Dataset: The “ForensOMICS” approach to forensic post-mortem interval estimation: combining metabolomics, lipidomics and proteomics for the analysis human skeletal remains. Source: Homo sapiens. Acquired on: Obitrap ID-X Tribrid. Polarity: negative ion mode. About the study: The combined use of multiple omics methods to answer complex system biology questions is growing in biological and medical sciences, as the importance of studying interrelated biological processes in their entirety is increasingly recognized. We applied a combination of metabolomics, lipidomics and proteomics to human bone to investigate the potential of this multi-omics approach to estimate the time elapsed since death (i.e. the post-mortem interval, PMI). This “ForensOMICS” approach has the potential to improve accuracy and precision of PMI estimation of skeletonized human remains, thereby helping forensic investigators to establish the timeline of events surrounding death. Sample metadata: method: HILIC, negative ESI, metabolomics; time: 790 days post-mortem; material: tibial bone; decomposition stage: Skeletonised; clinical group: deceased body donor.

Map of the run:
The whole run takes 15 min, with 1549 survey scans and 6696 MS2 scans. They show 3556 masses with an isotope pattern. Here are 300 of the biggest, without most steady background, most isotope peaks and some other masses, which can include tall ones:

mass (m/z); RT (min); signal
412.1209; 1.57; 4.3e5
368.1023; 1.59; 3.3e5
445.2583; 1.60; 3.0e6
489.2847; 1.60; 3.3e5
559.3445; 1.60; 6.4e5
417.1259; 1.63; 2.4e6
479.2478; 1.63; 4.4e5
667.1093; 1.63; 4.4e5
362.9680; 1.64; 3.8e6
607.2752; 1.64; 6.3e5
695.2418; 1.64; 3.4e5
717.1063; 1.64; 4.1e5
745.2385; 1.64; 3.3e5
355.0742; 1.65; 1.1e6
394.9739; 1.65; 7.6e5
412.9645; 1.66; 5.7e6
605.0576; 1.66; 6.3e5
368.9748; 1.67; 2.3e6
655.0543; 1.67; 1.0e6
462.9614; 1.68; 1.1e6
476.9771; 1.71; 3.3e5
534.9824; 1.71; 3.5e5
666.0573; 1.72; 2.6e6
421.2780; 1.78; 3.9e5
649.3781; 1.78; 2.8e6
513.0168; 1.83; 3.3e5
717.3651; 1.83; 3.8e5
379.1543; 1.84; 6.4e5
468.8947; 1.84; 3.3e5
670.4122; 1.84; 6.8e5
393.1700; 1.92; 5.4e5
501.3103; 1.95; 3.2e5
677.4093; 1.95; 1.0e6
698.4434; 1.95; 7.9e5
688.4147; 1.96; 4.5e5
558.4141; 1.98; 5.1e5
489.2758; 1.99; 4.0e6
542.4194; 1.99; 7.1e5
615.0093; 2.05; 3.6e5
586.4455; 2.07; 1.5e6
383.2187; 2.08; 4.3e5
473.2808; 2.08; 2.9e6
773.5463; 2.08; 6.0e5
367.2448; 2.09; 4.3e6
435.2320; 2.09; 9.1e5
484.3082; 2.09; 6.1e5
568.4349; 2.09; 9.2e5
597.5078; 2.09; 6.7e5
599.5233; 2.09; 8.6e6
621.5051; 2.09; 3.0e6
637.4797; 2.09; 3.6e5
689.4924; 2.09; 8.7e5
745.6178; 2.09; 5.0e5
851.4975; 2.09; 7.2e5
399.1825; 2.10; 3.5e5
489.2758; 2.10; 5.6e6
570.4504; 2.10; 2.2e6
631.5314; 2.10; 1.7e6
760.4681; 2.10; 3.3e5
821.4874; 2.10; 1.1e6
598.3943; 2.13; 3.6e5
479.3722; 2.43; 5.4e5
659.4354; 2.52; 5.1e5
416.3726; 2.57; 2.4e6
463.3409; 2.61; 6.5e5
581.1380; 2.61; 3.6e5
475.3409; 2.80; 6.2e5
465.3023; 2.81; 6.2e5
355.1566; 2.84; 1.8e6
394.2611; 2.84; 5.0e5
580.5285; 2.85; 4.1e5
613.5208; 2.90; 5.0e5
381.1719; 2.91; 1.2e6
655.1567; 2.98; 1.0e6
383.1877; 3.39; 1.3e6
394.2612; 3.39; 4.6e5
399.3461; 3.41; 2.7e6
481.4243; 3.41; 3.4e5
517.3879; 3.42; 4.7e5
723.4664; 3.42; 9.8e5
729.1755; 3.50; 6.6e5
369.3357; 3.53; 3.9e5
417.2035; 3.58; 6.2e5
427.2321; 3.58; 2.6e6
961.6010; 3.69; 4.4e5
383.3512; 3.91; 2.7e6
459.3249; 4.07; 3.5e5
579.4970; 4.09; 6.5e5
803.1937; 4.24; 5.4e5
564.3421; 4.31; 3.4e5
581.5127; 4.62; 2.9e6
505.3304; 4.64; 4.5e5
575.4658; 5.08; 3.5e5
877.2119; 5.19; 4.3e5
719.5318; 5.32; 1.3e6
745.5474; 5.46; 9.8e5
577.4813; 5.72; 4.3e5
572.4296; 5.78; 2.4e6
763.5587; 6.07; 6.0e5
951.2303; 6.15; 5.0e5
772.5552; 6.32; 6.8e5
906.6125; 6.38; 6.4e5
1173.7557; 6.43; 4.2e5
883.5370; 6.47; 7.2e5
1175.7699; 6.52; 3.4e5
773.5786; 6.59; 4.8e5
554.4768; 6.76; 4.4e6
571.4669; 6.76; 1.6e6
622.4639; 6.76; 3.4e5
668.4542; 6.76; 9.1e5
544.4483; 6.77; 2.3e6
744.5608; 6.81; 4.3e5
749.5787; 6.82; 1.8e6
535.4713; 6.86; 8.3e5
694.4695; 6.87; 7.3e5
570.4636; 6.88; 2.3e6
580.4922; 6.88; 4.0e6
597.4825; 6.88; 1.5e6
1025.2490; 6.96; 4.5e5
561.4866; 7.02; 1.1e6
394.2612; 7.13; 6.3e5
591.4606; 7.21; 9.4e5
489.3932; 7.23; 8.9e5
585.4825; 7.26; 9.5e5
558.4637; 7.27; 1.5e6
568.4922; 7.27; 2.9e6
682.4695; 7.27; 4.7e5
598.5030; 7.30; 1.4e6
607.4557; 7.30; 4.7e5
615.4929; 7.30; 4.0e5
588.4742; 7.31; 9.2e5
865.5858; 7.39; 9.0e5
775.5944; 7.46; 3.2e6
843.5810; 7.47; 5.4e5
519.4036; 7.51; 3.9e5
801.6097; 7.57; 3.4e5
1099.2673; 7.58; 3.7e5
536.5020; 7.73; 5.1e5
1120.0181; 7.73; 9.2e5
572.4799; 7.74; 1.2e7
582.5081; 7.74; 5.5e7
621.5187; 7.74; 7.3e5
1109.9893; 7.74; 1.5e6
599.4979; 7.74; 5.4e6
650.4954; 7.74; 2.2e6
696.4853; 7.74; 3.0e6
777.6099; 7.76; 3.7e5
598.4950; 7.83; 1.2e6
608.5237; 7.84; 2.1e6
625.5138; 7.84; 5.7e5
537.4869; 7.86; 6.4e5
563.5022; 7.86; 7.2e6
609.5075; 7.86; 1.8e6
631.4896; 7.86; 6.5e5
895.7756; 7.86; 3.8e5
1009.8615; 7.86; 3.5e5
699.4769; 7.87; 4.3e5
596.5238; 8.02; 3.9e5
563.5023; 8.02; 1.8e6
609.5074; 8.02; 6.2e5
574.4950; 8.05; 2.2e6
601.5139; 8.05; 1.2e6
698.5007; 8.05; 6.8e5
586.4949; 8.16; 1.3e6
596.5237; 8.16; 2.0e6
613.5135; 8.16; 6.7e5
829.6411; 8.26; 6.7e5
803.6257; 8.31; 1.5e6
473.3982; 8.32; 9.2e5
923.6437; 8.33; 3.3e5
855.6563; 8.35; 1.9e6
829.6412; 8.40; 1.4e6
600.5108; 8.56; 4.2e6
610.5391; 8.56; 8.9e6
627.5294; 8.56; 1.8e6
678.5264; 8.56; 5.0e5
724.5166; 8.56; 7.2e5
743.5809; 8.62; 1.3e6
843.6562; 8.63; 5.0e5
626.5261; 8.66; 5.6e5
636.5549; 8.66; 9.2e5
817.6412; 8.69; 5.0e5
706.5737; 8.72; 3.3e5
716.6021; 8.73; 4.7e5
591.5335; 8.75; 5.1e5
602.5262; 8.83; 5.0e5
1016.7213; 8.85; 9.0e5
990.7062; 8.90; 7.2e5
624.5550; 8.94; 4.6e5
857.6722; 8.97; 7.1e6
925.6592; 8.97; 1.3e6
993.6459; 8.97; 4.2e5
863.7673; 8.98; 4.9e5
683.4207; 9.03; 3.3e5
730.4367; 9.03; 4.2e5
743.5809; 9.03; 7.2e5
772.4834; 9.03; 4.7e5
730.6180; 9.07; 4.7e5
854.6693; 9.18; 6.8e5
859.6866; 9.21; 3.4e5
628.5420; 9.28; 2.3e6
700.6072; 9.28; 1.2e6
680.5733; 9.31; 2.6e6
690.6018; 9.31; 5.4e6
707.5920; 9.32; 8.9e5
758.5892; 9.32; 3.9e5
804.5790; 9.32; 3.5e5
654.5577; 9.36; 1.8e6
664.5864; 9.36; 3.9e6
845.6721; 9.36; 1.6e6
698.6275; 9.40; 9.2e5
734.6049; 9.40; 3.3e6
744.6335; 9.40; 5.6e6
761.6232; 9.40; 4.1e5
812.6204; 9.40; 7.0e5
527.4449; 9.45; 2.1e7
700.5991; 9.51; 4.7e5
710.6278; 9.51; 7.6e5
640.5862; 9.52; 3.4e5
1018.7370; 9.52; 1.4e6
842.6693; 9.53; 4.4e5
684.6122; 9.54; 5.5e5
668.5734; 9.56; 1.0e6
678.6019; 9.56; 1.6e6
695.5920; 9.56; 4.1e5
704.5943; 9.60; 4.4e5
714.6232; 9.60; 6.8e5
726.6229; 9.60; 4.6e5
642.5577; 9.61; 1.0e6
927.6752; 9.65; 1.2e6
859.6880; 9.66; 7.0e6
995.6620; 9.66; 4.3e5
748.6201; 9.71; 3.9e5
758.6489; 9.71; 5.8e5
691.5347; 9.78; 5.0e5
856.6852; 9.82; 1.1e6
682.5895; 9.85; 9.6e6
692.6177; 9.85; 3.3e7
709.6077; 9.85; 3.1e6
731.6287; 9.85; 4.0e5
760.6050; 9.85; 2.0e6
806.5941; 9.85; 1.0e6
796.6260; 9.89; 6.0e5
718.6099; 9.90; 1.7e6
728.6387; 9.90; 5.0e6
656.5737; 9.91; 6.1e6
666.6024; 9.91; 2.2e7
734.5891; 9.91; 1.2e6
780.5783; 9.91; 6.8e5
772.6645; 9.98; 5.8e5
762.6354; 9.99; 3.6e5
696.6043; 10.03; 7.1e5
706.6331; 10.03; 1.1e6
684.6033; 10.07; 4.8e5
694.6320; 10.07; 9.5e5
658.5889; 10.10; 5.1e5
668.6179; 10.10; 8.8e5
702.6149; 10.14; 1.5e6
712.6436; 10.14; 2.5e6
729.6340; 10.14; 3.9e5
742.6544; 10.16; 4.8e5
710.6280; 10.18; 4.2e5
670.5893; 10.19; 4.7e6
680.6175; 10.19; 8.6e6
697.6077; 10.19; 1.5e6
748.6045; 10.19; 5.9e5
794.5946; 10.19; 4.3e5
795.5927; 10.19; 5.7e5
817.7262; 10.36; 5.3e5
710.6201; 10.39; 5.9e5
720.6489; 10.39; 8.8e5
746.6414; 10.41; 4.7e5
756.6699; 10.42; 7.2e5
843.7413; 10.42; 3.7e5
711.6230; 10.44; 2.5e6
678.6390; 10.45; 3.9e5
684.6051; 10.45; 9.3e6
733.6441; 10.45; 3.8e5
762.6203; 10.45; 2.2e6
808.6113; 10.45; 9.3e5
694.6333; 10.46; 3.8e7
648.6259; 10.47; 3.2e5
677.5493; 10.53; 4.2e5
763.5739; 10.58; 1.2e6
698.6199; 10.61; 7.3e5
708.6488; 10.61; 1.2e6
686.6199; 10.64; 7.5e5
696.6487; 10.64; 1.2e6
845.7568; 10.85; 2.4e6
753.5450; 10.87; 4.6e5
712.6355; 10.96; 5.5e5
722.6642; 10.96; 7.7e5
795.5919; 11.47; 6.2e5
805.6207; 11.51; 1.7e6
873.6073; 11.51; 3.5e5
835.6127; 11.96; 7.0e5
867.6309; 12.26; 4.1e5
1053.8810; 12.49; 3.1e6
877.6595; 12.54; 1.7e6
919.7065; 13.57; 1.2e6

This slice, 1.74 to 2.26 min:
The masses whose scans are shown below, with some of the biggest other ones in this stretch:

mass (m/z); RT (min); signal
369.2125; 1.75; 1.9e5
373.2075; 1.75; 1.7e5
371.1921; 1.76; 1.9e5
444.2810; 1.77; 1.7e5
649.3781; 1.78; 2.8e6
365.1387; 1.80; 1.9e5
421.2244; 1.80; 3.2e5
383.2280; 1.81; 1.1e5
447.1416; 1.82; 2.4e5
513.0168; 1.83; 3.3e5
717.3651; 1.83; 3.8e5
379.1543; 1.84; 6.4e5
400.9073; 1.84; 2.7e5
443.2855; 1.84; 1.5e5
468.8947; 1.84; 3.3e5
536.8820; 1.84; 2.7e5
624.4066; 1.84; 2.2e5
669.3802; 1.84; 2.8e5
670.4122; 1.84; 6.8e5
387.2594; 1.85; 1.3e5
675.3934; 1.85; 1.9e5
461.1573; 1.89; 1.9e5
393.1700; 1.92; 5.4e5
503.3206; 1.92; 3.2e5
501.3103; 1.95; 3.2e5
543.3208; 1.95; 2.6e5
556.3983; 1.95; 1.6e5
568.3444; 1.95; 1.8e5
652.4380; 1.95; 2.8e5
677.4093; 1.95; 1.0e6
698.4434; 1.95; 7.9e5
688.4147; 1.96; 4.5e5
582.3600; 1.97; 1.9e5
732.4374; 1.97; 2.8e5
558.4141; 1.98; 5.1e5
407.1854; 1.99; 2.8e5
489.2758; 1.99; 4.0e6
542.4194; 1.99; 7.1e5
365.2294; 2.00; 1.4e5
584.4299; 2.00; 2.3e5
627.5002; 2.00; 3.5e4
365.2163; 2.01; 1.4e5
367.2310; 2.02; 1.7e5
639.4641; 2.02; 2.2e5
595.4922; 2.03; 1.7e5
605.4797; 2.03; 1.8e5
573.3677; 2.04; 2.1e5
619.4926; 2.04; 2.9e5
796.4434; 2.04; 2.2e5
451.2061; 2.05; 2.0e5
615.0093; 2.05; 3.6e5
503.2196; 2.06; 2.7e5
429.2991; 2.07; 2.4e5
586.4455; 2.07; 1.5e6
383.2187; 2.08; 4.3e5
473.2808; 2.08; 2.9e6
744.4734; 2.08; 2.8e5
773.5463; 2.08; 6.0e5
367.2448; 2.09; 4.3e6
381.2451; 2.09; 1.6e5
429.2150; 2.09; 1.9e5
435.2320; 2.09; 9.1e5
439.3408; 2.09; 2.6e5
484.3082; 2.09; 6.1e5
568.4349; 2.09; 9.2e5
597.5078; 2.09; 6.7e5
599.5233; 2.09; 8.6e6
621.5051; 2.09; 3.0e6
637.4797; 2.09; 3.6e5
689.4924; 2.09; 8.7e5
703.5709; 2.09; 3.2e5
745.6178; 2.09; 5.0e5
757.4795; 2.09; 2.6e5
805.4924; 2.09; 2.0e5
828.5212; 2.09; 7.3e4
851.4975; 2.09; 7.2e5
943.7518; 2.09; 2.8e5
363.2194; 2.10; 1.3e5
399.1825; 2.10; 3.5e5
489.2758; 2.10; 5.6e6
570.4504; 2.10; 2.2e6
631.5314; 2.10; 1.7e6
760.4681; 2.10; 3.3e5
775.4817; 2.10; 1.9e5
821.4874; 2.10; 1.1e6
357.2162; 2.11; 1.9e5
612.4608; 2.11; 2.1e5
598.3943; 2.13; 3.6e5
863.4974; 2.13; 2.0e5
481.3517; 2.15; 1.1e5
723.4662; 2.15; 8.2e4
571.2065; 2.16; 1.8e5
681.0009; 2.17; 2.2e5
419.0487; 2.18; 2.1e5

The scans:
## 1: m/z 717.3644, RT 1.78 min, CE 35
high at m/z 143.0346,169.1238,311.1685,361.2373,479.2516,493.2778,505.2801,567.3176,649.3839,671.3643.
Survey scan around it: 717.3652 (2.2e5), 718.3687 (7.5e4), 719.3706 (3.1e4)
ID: Likely formula C32H58O13 ([M-H+HCOONa]-, ion C33H58NaO15-). Another ion of the same compound would help confirm this.
Annotated peaks:
- 143.0346 C6H7O4-
- 169.1238 C10H17O2-
- 311.1685 C13H27O8-
- 479.2516 C22H39O11-
- 493.2778 C25H42NaO8-
- 649.3839 C32H57O13-
- 671.3643 C32H56NaO13-

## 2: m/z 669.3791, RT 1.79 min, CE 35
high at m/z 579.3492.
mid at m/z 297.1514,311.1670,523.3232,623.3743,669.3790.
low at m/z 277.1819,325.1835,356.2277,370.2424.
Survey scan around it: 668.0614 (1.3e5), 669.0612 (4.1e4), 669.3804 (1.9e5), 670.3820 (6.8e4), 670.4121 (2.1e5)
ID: Precursor loses CH2O2 to 623.3743, C6H10O4 to 523.3232. Ranked ion formulas (unconfirmed): C30H57N2O14-, score 0.10. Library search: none.

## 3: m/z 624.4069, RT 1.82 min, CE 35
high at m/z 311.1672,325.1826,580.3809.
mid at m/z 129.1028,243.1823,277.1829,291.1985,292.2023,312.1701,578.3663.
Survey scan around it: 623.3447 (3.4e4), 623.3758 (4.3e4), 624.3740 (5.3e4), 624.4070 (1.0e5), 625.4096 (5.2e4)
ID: Likely formula C30H55N7O7 ([M-H]-, ion C30H54N7O7-). Class: Carboxylic acids and derivatives. Another ion of the same compound would help confirm this.
Annotated peaks:
- 129.1028 C6H13N2O-
- 243.1823 C11H23N4O2-
- 292.2023 C16H26N3O2-
- 311.1672 C9H23N6O6-
- 578.3663 C28H48N7O6-
- 580.3809 C28H50N7O6-

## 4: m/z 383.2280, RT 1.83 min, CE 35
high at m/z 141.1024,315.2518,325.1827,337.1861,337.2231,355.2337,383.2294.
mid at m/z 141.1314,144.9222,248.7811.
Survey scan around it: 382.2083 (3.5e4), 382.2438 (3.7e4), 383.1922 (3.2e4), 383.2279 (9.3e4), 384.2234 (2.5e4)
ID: Precursor loses CO to 355.2337, CH2O2 to 337.2231, C2H6O to 337.1861. Formula: undetermined. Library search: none. The spectrum may be mixed.

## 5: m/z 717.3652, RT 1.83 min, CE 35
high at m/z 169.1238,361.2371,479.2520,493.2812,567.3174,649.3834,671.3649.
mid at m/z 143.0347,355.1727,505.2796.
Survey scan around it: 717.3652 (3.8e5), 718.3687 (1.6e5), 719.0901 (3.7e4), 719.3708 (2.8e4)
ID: Likely formula C32H58O13 ([M-H+HCOONa]-, ion C33H58NaO15-). Another ion of the same compound would help confirm this.
Annotated peaks:
- 143.0347 C6H7O4-
- 169.1238 C10H17O2-
- 479.2520 C22H39O11-
- 493.2812 C25H42NaO8-
- 505.2796 C26H42NaO8-
- 649.3834 C32H57O13-
- 671.3649 C32H56NaO13-

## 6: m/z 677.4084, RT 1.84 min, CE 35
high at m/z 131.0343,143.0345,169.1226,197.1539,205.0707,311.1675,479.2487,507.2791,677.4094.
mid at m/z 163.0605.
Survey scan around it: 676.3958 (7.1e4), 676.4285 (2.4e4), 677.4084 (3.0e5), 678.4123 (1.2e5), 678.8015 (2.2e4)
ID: Likely formula C34H62O13 ([M-H]-, ion C34H61O13-). Class: Fatty Acyls.
Annotated peaks:
- 131.0343 C5H7O4-
- 143.0345 C6H7O4-
- 163.0605 C6H11O5-
- 169.1226 C10H17O2-
- 197.1539 C12H21O2-
- 205.0707 C8H13O6-
- 311.1675 C13H27O8-
- 479.2487 C22H39O11-
- 507.2791 C24H43O11-
- 677.4094 C34H61O13- precursor
Candidates for C34H62O13 [M-H]-, with the chance of each:
- 21% CCCCCCCCCC(CC(=O)O)OC(=O)CC(CCCCCCC)OC1OC(C)C(O)C(O)C1OC1OC(C)C(O)C(O)C1O
- 5% CCCCCCCCCC(CC(=O)OC(CCCCCCC)CC(=O)O)OC1OC(C)C(O)C(O)C1OC1OC(C)C(O)C(O)C1O
- 74% something else

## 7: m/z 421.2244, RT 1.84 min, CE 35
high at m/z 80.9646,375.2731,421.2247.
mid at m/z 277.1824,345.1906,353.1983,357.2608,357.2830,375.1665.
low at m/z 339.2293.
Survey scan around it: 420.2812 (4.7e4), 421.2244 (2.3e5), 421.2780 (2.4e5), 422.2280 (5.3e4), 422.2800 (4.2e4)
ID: Likely formula C20H38O7S ([M-H]-, ion C20H37O7S-). The spectrum may be mixed.
Annotated peaks:
- 80.9646 HO3S-
- 345.1906 C17H29O7-
- 357.2608 C20H37O5-
- 421.2247 C20H37O7S- precursor
Candidates for C20H38O7S [M-H]-, with the chance of each:
- 26% Docusate, CCCCC(CC)COC(=O)CC(C(=O)OCC(CC)CCCC)S(=O)(=O)O
- 10% 1,4-dioctoxy-1,4-dioxobutane-2-sulfonic acid, CCCCCCCCOC(=O)CC(C(=O)OCCCCCCCC)S(=O)(=O)O
- 8% 2,3-bis(2-ethylhexyl)-2-sulfobutanedioic acid, CCCCC(CC)CC(C(=O)O)C(CC(CC)CCCC)(C(=O)O)S(=O)(=O)O
- 56% something else

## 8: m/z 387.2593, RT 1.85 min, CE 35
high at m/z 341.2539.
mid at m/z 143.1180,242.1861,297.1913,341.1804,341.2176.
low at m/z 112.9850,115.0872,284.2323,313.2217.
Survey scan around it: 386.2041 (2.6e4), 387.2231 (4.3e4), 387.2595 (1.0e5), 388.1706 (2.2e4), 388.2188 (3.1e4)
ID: Precursor loses CH2O2 to 341.2539, C2H6O to 341.2176. Ranked ion formulas (unconfirmed): C18H35N4O5-, score 0.27. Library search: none.

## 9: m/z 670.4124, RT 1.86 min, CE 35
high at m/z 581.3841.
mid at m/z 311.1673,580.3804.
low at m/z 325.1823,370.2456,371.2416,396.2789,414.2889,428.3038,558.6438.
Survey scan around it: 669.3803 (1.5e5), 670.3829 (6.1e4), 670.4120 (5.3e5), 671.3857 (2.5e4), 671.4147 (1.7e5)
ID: Comes out with scan 3, and the two masses fit one molecule, C30H55N7O7, as [M-H]- there and [M+HCOO]- here. The ion is then C31H56N7O9-.
Annotated peaks:
- 580.3804 C28H50N7O6-

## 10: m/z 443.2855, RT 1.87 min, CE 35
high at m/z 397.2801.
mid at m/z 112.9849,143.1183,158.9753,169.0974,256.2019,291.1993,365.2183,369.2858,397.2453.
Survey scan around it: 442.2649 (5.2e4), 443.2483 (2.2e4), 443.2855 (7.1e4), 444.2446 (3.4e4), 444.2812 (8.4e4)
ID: Precursor loses CH2O2 to 397.2801. Formula: undetermined. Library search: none. The spectrum may be mixed.

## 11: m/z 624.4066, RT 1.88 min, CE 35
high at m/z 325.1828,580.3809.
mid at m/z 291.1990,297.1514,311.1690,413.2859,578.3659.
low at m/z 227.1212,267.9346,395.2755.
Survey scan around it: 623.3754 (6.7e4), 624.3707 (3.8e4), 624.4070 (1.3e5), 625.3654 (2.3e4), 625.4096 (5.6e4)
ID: Likely formula C30H55N7O7 ([M-H]-, ion C30H54N7O7-). Class: Carboxylic acids and derivatives. Another ion of the same compound would help confirm this.
Annotated peaks:
- 578.3659 C28H48N7O6-
- 580.3809 C28H50N7O6-

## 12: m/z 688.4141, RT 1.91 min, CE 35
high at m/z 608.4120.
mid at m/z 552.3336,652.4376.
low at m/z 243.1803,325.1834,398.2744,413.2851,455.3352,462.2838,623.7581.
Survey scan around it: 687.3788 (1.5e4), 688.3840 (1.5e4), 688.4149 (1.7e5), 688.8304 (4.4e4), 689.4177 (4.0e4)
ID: Likely formula C32H59N7O7 ([M+Cl]-, ion C32H59ClN7O7-). Class: Carboxylic acids and derivatives.
Annotated peaks:
- 652.4376 C32H58N7O7-

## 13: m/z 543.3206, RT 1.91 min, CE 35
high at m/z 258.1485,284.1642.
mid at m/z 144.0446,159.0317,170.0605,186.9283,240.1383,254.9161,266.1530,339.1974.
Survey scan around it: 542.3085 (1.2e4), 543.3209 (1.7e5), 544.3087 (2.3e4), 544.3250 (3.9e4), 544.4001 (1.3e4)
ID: Ranked ion formulas (unconfirmed): C27H48N2O7P-, score 0.21; C34H43N2O4-, score 0.11. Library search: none.

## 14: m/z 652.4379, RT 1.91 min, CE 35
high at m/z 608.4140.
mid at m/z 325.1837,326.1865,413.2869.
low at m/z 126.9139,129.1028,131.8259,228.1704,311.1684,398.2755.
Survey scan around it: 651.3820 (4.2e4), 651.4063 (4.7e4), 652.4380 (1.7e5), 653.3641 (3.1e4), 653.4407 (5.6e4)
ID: Comes out with scan 12, and together they fit one molecule, C32H59N7O7, as [M+Cl]- there and [M-H]- here. The ion is then C32H58N7O7-.
Annotated peaks:
- 326.1865 C19H24N3O2-
- 608.4140 C30H54N7O6-

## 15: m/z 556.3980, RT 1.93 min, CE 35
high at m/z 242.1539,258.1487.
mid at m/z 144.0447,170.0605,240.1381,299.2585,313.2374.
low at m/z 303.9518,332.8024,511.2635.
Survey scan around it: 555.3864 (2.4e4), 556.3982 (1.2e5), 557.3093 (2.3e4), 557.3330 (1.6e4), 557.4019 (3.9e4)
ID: Ranked ion formulas (unconfirmed): C34H54NO5-, score 0.56; C29H54N3O7-, score 0.09. If right, neutral C34H55NO5, [M-H]-. Assuming C34H54NO5-: fragments: 313.2374 C18H33O4-, 299.2585 C18H35O3-, 258.1487 C16H20NO2-, 242.1539 C16H20NO-, 240.1381 C16H18NO-, 170.0605 C11H8NO-, 144.0447 C9H6NO-. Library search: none.

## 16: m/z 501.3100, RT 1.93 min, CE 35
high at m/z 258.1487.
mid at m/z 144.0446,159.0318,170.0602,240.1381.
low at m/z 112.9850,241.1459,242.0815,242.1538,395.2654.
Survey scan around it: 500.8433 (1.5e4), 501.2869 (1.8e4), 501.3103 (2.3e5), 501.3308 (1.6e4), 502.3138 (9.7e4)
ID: Ranked ion formulas (unconfirmed): C32H41N2O3-, score 0.27. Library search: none.

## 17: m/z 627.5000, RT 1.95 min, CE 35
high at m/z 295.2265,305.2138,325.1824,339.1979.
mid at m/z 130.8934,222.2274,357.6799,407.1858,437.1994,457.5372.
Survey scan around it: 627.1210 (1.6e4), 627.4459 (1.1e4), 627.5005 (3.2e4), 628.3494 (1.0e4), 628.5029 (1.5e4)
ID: Ranked ion formulas (unconfirmed): C40H67O5-, score 0.44. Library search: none.

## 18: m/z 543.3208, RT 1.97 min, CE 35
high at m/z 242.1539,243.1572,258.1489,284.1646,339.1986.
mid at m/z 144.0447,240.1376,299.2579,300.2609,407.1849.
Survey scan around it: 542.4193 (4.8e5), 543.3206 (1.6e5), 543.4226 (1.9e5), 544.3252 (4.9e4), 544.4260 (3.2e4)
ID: Ranked ion formulas (unconfirmed): C34H43N2O4-, score 0.16. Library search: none. The spectrum may be mixed.

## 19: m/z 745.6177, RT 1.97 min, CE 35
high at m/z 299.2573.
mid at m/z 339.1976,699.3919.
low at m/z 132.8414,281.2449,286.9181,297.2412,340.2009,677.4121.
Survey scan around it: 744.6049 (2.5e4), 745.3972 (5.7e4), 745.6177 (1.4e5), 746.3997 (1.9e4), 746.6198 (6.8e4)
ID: Ranked ion formulas (unconfirmed): C43H85O9-, score 0.54; C50H81O4-, score 0.11; C42H86N2O6P-, score 0.09. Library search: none.

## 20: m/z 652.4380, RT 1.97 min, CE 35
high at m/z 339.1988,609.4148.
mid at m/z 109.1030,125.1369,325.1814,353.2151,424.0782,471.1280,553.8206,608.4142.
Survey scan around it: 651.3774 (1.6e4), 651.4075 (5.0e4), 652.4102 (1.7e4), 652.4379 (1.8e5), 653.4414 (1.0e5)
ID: Elutes with scan 12, and together they fit one molecule, C32H59N7O7, as [M+Cl]- there and [M-H]- here. So this ion is probably C32H58N7O7-.
Annotated peaks:
- 109.1030 C8H13-
- 339.1988 C11H27N6O6-
- 608.4142 C30H54N7O6-

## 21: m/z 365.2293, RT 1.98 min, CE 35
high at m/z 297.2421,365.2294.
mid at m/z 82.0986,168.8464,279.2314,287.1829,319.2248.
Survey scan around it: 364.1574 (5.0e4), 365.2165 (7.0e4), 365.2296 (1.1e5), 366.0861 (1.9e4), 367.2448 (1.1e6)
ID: Precursor loses CH2O2 to 319.2248. Ranked ion formulas (unconfirmed): C21H33O5-, score 0.57. Assuming C21H33O5-: fragments: 319.2248 C20H31O3-, 287.1829 C15H27O5-, 279.2314 C18H31O2-. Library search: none.

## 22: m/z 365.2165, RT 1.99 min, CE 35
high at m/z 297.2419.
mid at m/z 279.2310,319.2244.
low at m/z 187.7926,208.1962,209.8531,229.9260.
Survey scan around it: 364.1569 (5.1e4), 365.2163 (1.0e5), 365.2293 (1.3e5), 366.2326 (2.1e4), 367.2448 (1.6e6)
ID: Ranked ion formulas (unconfirmed): C21H33O3S-, score 0.27. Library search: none. The spectrum may be mixed.

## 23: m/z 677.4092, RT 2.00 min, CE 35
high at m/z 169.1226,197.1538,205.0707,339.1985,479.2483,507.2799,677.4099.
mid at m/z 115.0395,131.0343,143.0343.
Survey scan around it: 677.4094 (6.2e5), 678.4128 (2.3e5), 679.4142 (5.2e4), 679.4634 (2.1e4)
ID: Likely formula C34H62O13 ([M-H]-, ion C34H61O13-). Class: Fatty Acyls.
Annotated peaks:
- 115.0395 C5H7O3-
- 131.0343 C5H7O4-
- 143.0343 C6H7O4-
- 169.1226 C10H17O2-
- 197.1538 C12H21O2-
- 205.0707 C8H13O6-
- 479.2483 C22H39O11-
- 507.2799 C24H43O11-
- 677.4099 C34H61O13- precursor
Candidates for C34H62O13 [M-H]-, with the chance of each:
- 21% CCCCCCCCCC(CC(=O)O)OC(=O)CC(CCCCCCC)OC1OC(C)C(O)C(O)C1OC1OC(C)C(O)C(O)C1O
- 5% CCCCCCCCCC(CC(=O)OC(CCCCCCC)CC(=O)O)OC1OC(C)C(O)C(O)C1OC1OC(C)C(O)C(O)C1O
- 74% something else

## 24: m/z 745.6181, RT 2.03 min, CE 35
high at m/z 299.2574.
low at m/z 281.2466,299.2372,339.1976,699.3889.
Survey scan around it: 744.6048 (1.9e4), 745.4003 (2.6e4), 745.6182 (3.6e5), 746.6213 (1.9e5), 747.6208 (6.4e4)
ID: Ranked ion formulas (unconfirmed): C43H85O9-, score 0.51; C50H81O4-, score 0.15; C42H86N2O6P-, score 0.12. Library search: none.

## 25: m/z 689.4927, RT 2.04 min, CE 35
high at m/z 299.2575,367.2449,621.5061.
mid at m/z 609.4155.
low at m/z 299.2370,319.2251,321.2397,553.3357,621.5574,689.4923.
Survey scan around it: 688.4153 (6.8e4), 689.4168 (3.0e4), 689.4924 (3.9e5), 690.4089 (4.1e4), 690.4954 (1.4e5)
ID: Ranked ion formulas (unconfirmed): C41H69O8-, score 0.27. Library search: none.

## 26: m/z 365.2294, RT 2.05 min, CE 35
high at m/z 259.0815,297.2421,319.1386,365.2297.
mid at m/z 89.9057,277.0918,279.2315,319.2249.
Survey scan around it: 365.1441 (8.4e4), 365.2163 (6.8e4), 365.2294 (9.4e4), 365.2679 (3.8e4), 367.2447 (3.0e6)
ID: Likely metal adduct ion. The spectrum may be mixed.

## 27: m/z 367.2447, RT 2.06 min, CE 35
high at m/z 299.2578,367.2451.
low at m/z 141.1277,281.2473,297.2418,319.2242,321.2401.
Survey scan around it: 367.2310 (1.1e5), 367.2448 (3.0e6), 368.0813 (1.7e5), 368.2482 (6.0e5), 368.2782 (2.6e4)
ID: Formula: undetermined. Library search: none.

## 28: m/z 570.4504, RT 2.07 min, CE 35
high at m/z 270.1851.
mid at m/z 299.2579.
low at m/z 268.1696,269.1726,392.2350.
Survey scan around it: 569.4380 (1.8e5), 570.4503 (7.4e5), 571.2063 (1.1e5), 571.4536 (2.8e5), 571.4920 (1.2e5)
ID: Ranked ion formulas (unconfirmed): C36H60NO4-, score 0.71; C29H65NO7P-, score 0.25. If right, neutral C36H61NO4, [M-H]-. Assuming C36H60NO4-: fragment formulas: 299.2579 C18H35O3-, 270.1851 C18H24NO-. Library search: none.

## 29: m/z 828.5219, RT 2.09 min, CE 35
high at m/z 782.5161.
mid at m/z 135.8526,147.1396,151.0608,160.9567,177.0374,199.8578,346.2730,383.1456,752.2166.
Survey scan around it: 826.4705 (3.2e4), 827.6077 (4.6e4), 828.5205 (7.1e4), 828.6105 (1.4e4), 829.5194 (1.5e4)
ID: Precursor loses CH2O2 to 782.5161. Formula: undetermined. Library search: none.

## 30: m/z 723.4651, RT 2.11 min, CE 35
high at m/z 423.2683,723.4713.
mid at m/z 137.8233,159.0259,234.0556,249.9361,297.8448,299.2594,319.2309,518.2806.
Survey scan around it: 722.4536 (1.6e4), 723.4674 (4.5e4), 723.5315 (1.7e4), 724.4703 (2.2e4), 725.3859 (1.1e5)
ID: Likely formula C36H66O7 ([M+CF3COO]-, ion C38H66F3O9-). Another ion of the same compound would help confirm this.
Annotated peaks:
- 299.2594 C18H35O3-
- 319.2309 C17H32FO4-
- 423.2683 C22H38F3O4-
- 723.4713 C38H66F3O9- precursor

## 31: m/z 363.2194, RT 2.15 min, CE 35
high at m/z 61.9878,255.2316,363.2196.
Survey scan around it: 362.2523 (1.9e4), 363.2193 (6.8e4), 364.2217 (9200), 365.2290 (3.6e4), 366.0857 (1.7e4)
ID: Ion formula probably C18H35O5S-.
Annotated peaks:
- 255.2316 C16H31O2-
- 363.2196 C18H35O5S- precursor

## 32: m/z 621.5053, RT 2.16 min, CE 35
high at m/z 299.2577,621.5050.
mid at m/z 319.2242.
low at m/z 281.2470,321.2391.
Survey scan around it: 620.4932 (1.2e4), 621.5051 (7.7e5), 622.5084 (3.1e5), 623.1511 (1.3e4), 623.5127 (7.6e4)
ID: Composition C36H70NaO6-; not identified further. Another ion of the same compound would help confirm this.
Annotated peaks:
- 299.2577 C18H35O3-
- 621.5050 C36H70NaO6- precursor

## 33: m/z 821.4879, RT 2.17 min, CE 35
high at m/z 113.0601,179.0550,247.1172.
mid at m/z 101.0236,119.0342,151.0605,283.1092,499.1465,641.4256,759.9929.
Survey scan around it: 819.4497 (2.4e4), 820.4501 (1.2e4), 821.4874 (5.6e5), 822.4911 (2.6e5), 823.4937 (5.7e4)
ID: Ion formula probably C41H73O16-.
Annotated peaks:
- 101.0236 C4H5O3-
- 113.0601 C6H9O2-
- 119.0342 C4H7O4-
- 151.0605 C5H11O5-
- 179.0550 C6H11O6-
- 247.1172 C11H19O6-
- 283.1092 C21H15O-
- 641.4256 C35H61O10-

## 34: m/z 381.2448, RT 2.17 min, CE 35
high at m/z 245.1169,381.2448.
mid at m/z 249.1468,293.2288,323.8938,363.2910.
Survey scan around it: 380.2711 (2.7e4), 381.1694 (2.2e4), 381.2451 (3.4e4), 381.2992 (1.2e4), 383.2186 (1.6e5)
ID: Ranked ion formulas (unconfirmed): C25H33O3-, score 0.39. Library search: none.

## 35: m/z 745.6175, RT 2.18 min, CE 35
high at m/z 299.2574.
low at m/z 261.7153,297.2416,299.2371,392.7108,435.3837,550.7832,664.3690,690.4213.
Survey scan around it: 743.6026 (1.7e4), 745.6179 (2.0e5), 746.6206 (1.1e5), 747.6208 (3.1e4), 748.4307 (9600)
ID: Ranked ion formulas (unconfirmed): C50H81O4-, score 0.16; C42H86N2O6P-, score 0.11. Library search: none.

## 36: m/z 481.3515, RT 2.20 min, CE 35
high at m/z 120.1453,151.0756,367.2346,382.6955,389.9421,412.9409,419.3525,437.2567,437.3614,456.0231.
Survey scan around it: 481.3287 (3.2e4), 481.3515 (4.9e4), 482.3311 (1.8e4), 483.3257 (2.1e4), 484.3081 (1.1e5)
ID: Composition C28H49O6-; not identified further. A better scan would help confirm this. Some main peaks are unassigned, so the spectrum may be mixed.

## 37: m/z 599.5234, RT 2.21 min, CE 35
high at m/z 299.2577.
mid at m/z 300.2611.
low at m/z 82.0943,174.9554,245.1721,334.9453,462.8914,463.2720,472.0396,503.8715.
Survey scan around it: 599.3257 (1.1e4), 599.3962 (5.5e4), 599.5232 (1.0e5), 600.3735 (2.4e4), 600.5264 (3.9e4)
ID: Composition C36H71O6-; not identified further. A better scan would help confirm this.
Annotated peaks:
- 299.2577 C18H35O3-

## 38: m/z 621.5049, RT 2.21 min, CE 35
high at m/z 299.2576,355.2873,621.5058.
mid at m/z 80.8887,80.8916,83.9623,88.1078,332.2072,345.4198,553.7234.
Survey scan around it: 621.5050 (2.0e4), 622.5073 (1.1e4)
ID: Composition C36H70NaO6-; not identified further. Another ion of the same compound would help confirm this.

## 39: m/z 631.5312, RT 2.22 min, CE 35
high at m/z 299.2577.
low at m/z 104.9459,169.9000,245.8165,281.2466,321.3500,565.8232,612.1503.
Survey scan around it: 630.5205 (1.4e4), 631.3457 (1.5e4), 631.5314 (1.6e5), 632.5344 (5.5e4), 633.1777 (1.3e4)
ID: Ranked ion formulas (unconfirmed): C40H71O5-, score 0.53. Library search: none.

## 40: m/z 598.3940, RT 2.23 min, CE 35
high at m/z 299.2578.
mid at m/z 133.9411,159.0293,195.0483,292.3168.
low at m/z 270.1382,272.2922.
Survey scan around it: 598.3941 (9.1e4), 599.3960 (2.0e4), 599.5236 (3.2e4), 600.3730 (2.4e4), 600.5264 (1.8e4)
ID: Ranked ion formulas (unconfirmed): C32H56NO9-, score 0.45. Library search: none.

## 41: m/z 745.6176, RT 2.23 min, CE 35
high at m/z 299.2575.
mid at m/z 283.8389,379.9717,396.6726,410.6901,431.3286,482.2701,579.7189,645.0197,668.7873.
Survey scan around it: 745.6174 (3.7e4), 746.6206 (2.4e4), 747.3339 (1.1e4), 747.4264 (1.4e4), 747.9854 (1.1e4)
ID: Ranked ion formulas (unconfirmed): C42H86N2O6P-, score 0.15. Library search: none.

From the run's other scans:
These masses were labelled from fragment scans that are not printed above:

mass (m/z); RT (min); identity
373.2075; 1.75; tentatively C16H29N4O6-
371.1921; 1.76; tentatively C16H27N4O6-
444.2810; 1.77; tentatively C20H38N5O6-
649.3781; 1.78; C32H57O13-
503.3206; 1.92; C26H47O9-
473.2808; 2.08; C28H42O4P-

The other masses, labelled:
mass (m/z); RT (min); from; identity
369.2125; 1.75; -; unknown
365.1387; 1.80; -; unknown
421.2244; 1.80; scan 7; probably C20H38O7S [M-H]- (the spectrum may be mixed)
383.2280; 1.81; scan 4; unknown
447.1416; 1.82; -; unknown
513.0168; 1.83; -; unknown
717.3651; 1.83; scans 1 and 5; probably C32H58O13 [M-H+HCOONa]-
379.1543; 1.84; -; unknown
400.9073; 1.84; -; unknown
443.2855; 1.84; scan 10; unknown
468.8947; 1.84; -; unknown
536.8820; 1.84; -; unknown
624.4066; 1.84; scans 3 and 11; probably C30H55N7O7 [M-H]-
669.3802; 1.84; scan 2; unknown
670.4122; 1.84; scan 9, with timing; probably [M+HCOO]- of the molecule that gives 624.4066 (C30H55N7O7)
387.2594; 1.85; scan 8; unknown
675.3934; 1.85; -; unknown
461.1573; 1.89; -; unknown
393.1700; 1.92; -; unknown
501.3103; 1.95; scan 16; unknown
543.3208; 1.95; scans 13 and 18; unknown
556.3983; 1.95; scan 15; unknown
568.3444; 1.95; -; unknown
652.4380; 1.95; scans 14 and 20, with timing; probably [M-H]- of the molecule that gives 688.4147 (C32H59N7O7)
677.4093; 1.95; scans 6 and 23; probably C34H62O13 [M-H]-
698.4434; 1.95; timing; probably [M+HCOO]- of the molecule that gives 688.4147 (C32H59N7O7)
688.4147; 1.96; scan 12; probably C32H59N7O7 [M+Cl]-
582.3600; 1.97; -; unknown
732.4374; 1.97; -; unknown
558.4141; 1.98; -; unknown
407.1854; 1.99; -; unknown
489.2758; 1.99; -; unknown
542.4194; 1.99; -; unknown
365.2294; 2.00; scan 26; probably a metal adduct ion
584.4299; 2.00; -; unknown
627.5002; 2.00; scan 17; unknown
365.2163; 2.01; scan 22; unknown
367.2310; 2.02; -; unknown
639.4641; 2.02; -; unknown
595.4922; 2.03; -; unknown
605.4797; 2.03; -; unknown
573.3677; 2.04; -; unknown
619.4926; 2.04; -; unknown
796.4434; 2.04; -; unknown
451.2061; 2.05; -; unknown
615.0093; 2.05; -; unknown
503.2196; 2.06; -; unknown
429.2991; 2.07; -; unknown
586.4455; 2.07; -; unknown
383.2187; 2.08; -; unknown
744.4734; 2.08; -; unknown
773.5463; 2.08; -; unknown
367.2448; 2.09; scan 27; unknown
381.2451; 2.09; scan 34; unknown
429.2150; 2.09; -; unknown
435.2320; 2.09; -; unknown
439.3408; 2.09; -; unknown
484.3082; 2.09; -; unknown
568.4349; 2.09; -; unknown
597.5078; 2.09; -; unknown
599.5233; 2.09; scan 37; probably C36H71O6-
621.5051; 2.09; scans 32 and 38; probably C36H70NaO6-
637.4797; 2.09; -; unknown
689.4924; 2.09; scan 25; unknown
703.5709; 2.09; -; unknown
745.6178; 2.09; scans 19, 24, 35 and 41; unknown
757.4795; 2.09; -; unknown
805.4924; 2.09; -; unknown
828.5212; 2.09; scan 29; unknown
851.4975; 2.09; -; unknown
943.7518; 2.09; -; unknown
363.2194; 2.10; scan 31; tentatively C18H35O5S-
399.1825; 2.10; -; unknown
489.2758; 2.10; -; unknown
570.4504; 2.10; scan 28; unknown
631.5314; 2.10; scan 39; unknown
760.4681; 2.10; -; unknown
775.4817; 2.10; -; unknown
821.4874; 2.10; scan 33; tentatively C41H73O16-
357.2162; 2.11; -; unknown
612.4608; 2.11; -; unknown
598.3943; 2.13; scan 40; unknown
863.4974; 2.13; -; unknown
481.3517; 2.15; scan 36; probably C28H49O6- (the spectrum may be mixed)
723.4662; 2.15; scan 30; probably C36H66O7 [M+CF3COO]-
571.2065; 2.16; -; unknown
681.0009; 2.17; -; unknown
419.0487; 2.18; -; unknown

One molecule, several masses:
- At 1.84 min, 2 masses probably come from one molecule, C30H55N7O7: 624.4066 [M-H]- and 670.4122 [M+HCOO]-.
- At 1.96 min, 3 masses probably come from one molecule, C32H59N7O7: 688.4147 [M+Cl]-, 652.4380 [M-H]- and 698.4434 [M+HCOO]-.